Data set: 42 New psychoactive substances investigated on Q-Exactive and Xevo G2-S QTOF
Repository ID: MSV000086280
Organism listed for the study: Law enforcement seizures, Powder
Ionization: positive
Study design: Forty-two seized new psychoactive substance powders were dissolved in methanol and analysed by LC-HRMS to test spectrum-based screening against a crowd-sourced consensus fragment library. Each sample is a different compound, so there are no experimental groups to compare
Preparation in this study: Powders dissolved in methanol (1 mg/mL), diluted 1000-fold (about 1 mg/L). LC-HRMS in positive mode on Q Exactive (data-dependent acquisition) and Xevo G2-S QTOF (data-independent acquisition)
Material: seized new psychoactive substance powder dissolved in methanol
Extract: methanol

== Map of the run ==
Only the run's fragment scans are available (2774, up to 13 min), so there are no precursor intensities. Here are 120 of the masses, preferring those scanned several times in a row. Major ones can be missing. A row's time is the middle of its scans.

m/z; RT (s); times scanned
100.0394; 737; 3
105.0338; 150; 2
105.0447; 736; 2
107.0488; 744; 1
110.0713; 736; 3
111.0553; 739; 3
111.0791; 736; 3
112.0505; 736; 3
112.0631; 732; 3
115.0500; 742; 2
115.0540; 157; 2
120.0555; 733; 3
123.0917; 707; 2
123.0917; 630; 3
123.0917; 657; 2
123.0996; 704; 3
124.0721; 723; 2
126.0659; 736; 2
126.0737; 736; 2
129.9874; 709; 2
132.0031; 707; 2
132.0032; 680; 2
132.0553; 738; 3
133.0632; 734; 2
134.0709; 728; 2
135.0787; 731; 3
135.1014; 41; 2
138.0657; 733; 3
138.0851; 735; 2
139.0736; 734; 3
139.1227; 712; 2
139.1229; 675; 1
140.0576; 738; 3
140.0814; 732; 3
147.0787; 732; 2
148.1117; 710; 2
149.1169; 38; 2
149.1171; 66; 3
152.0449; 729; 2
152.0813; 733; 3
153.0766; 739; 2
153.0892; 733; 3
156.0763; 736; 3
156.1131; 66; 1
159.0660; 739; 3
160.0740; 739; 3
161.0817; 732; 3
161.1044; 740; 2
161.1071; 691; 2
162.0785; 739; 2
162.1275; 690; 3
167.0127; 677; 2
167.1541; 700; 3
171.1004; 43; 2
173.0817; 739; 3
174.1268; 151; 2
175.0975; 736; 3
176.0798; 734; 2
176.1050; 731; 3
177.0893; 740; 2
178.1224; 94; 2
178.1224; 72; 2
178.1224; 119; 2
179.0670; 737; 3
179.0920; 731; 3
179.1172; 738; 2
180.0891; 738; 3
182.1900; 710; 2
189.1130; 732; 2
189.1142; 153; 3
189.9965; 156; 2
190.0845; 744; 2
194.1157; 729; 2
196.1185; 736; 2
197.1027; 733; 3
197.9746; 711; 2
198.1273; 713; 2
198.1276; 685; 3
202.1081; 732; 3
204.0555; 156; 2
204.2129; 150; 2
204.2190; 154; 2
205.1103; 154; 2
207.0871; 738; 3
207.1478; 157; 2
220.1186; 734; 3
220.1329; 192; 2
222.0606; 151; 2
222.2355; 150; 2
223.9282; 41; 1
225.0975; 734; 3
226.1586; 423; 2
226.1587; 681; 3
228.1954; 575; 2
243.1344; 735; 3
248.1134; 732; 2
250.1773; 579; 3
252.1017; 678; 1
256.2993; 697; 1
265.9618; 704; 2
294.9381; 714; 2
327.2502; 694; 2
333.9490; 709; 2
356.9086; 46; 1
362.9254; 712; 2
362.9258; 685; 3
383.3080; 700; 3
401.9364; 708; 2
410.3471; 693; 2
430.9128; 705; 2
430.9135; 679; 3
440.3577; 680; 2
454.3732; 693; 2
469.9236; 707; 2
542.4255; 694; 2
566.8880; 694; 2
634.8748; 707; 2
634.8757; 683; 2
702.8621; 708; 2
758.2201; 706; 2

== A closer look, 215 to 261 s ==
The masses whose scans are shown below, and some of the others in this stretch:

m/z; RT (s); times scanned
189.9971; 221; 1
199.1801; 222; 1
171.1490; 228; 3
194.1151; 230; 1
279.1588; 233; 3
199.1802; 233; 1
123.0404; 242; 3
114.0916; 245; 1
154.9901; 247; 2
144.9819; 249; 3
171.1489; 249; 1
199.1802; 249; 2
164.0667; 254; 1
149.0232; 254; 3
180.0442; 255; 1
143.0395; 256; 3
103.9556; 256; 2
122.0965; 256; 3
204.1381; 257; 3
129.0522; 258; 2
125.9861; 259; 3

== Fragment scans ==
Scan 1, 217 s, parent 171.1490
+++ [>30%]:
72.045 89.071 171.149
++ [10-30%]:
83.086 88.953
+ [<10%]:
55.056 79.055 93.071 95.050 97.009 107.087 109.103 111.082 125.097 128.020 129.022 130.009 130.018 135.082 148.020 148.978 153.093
Ion C9H19N2O+, likely [M+H]+ of C9H18N2O; structure open.
Assigned peaks: 55.056 C4H7+ loss of C5H12N2O | 72.045 C3H6NO+ loss of C6H13N | 83.086 C6H11+ loss of C3H8N2O | 89.071 C3H9N2O+ loss of C6H10 | 109.103 C8H13+ loss of CH6N2O | 171.149 C9H19N2O+ precursor
Chance of each structure for C9H18N2O [M+H]+: 3-Cyclohexyl-1,1-dimethylurea, CN(C)C(=O)NC1CCCCC1 (49%) | something else (51%)

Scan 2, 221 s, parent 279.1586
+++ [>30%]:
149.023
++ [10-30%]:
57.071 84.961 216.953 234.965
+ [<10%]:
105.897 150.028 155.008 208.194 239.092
Ion C16H23O4+, likely [M+H]+ of C16H22O4; structure open. Class: Benzene and substituted derivatives.
Assigned peaks: 57.071 C4H9+ | 149.023 C8H5O3+ loss of C8H18O

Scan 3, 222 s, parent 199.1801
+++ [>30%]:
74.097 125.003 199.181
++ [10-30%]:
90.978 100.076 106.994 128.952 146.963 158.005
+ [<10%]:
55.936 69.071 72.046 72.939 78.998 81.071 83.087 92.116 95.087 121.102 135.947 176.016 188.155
Ion C11H23N2O+, likely [M+H]+ of C11H22N2O; structure open. Class: Organic carbonic acids and derivatives.
Assigned peaks: 74.097 C4H12N+ loss of C7H11NO | 83.087 C6H11+ loss of C5H12N2O | 95.087 C7H11+ loss of C4H12N2O | 100.076 C5H10NO+ loss of C6H13N | 121.102 C9H13+ | 199.181 C11H23N2O+ precursor
Chance of each structure for C11H22N2O [M+H]+: 3-cyclohexyl-1,1-diethylurea, CCN(CC)C(=O)NC1CCCCC1 (36%) | something else (64%)

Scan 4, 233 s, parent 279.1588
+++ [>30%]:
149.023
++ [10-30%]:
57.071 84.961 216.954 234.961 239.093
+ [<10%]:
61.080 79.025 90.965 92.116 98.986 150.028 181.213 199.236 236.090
Ion C16H23O4+, likely [M+H]+ of C16H22O4; structure open. Class: Benzene and substituted derivatives.
Assigned peaks: 57.071 C4H9+ | 149.023 C8H5O3+ loss of C8H18O

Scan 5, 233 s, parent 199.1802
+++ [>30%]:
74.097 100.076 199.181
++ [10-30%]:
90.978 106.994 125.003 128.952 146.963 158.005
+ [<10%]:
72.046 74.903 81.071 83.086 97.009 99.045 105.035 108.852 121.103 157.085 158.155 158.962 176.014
Ion C11H23N2O+, likely [M+H]+ of C11H22N2O; structure open.
Assigned peaks: 72.046 C3H6NO+ loss of C8H17N | 74.097 C4H12N+ loss of C7H11NO | 100.076 C5H10NO+ loss of C6H13N | 121.103 C9H13+ | 199.181 C11H23N2O+ precursor
Chance of each structure for C11H22N2O [M+H]+: 3-cyclohexyl-1,1-diethylurea, CCN(CC)C(=O)NC1CCCCC1 (36%) | something else (64%)

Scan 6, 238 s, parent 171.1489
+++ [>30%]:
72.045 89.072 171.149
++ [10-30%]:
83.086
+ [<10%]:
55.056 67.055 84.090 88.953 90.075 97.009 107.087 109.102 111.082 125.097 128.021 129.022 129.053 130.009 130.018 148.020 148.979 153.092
Ion C9H19N2O+, likely [M+H]+ of C9H18N2O; structure open.
Assigned peaks: 55.056 C4H7+ loss of C5H12N2O | 72.045 C3H6NO+ loss of C6H13N | 83.086 C6H11+ loss of C3H8N2O | 89.072 C3H9N2O+ loss of C6H10 | 109.102 C8H13+ loss of CH6N2O | 125.097 C8H13O+ loss of CH6N2 | 171.149 C9H19N2O+ precursor
Chance of each structure for C9H18N2O [M+H]+: 3-Cyclohexyl-1,1-dimethylurea, CN(C)C(=O)NC1CCCCC1 (49%) | something else (51%)

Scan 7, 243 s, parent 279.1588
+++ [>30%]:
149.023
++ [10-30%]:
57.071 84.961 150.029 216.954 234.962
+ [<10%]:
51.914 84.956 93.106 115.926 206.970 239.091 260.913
Ion C16H23O4+, likely [M+H]+ of C16H22O4; structure open.
Assigned peaks: 57.071 C4H9+ | 149.023 C8H5O3+ loss of C8H18O

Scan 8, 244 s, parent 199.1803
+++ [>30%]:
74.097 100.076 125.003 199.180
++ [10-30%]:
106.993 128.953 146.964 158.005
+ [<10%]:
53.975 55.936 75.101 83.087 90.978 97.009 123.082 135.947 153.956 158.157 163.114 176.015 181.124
Ion C11H23N2O+, likely [M+H]+ of C11H22N2O; structure open. Class: Organic carbonic acids and derivatives.
Assigned peaks: 74.097 C4H12N+ loss of C7H11NO | 83.087 C6H11+ loss of C5H12N2O | 100.076 C5H10NO+ loss of C6H13N | 199.180 C11H23N2O+ precursor
Chance of each structure for C11H22N2O [M+H]+: 3-cyclohexyl-1,1-diethylurea, CCN(CC)C(=O)NC1CCCCC1 (36%) | something else (64%)

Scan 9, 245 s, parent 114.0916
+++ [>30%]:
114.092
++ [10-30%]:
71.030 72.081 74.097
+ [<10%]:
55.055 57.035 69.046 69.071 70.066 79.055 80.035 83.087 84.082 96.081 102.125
Ion C6H12NO+, likely [M+H]+ of C6H11NO; structure open.
Assigned peaks: 55.055 C4H7+ loss of C2H5NO | 57.035 C3H5O+ loss of C3H7N | 69.071 C5H9+ loss of CH3NO | 70.066 C4H8N+ loss of C2H4O | 72.081 C4H10N+ loss of C2H2O | 79.055 C6H7+ loss of H2O + NH3 | 84.082 C5H10N+ loss of CH2O | 96.081 C6H10N+ loss of H2O | 114.092 C6H12NO+ precursor
Chance of each structure for C6H11NO [M+H]+: Caprolactam, OC1=NCCCCC1 (39%) | azepan-4-one, O=C1CCCNCC1 (3%) | 2-Acetylpyrrolidine, CC(=O)C1CCCN1 (3%) | something else (55%)

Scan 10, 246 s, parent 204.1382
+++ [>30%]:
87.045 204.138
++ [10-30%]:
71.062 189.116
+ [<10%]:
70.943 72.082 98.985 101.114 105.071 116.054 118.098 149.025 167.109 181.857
Ion formula C13H18NO+; adduct and structure open. Another ion of the same compound would help confirm this.

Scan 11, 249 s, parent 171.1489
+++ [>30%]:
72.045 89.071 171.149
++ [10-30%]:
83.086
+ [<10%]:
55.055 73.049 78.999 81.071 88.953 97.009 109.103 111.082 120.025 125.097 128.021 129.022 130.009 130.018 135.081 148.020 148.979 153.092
Ion C9H19N2O+, likely [M+H]+ of C9H18N2O; structure open.
Assigned peaks: 55.055 C4H7+ loss of C5H12N2O | 72.045 C3H6NO+ loss of C6H13N | 83.086 C6H11+ loss of C3H8N2O | 89.071 C3H9N2O+ loss of C6H10 | 109.103 C8H13+ loss of CH6N2O | 125.097 C8H13O+ loss of CH6N2 | 171.149 C9H19N2O+ precursor
Chance of each structure for C9H18N2O [M+H]+: 3-Cyclohexyl-1,1-dimethylurea, CN(C)C(=O)NC1CCCCC1 (49%) | something else (51%)

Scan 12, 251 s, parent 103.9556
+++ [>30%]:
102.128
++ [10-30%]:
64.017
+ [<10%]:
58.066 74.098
Formula: undetermined. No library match.

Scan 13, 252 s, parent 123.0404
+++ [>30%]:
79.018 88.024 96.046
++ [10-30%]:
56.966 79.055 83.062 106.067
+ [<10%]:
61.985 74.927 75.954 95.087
Formula: undetermined. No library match.

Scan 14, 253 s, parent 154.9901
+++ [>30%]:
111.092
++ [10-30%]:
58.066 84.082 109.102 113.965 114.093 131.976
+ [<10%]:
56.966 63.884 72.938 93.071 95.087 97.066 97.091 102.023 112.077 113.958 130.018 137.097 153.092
Formula: undetermined. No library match.

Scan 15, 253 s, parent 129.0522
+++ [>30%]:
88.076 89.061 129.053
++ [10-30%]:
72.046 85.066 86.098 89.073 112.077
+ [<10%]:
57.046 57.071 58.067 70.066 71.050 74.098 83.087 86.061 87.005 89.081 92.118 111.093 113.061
Low-mass fragments fit 89.061 C4H9O2+, 57.071 C4H9+. Possible markers: 89.061 (polyethylene glycol unit). Formula: undetermined. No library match.

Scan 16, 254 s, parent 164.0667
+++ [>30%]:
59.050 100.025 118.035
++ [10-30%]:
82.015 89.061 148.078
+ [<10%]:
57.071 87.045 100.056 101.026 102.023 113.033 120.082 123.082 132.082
Reads as magnesium adduct ion (MgC6H10N3O+). This scan alone may not settle the call.

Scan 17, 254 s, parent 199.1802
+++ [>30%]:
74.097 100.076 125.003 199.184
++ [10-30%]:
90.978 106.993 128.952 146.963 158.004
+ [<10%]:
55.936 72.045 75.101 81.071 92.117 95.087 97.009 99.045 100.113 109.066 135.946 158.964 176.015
Ion C11H23N2O+, likely [M+H]+ of C11H22N2O; structure open. Class: Organic carbonic acids and derivatives.
Assigned peaks: 72.045 C3H6NO+ loss of C8H17N | 74.097 C4H12N+ loss of C7H11NO | 100.076 C5H10NO+ loss of C6H13N | 199.184 C11H23N2O+ precursor
Chance of each structure for C11H22N2O [M+H]+: 3-cyclohexyl-1,1-diethylurea, CCN(CC)C(=O)NC1CCCCC1 (36%) | something else (64%)

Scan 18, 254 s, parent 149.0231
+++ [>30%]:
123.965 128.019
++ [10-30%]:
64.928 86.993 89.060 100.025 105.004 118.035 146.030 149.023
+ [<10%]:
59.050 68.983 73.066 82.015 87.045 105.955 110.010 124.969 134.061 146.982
Ion formula probably C8H5O3+. The call may need more than this one scan. Some main peaks are unassigned, so the spectrum may be mixed.

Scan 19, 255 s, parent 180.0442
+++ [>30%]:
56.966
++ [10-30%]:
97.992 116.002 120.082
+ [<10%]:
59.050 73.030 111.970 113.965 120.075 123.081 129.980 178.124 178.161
Reads as calcium adduct ion (CaC6H10N3O+).

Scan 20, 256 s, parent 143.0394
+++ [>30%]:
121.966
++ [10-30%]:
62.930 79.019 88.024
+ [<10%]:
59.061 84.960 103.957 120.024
Formula: undetermined. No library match.

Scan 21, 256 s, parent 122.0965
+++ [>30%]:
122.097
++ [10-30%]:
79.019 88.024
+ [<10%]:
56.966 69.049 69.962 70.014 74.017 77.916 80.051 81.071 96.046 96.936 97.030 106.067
Ion formula C8H12N+; adduct and structure open. This scan alone may not settle the call.

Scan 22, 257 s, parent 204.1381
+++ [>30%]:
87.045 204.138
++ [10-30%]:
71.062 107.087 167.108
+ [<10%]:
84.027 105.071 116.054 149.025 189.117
Ion formula probably C13H18NO+. The call may need more than this one scan. Some main peaks are unassigned, so the spectrum may be mixed.

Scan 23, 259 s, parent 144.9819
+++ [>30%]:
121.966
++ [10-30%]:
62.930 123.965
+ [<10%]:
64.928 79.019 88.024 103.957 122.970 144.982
Reads as inorganic or metal-containing ion.

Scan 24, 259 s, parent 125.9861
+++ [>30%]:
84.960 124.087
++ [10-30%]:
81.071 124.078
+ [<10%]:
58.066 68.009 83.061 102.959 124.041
Formula: undetermined. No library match.

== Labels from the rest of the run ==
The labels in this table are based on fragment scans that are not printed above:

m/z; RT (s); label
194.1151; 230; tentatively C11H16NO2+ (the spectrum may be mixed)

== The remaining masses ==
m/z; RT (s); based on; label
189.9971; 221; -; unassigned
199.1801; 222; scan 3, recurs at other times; probably C11H22N2O [M+H]+ (perhaps background, or a peak's tail)
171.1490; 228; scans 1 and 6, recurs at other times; probably C9H18N2O [M+H]+ (perhaps background, or a peak's tail)
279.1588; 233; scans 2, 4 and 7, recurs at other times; probably C16H22O4 [M+H]+ (perhaps background, or a peak's tail)
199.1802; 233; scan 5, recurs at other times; probably C11H22N2O [M+H]+ (perhaps background, or a peak's tail)
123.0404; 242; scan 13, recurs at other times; unassigned (perhaps background, or a peak's tail)
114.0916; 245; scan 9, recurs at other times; probably C6H11NO [M+H]+ (perhaps background, or a peak's tail)
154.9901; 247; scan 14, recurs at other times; unassigned (perhaps background, or a peak's tail)
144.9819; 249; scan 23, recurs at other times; probably an inorganic or metal-containing ion (perhaps background, or a peak's tail)
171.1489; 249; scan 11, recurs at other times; probably C9H18N2O [M+H]+ (perhaps background, or a peak's tail)
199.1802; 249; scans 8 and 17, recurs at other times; probably C11H22N2O [M+H]+ (perhaps background, or a peak's tail)
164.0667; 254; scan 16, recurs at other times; probably a magnesium adduct ion (perhaps background, or a peak's tail)
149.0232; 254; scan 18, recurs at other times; tentatively C8H5O3+ (the spectrum may be mixed) (perhaps background, or a peak's tail)
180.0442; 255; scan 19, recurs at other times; probably a calcium adduct ion (perhaps background, or a peak's tail)
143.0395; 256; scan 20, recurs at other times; unassigned (perhaps background, or a peak's tail)
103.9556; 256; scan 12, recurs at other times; unassigned (perhaps background, or a peak's tail)
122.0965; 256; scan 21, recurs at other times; probably C8H12N+ (perhaps background, or a peak's tail)
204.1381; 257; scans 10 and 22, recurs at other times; probably C13H18NO+ (perhaps background, or a peak's tail)
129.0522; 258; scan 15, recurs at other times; unassigned (perhaps background, or a peak's tail)
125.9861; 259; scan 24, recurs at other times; unassigned (perhaps background, or a peak's tail)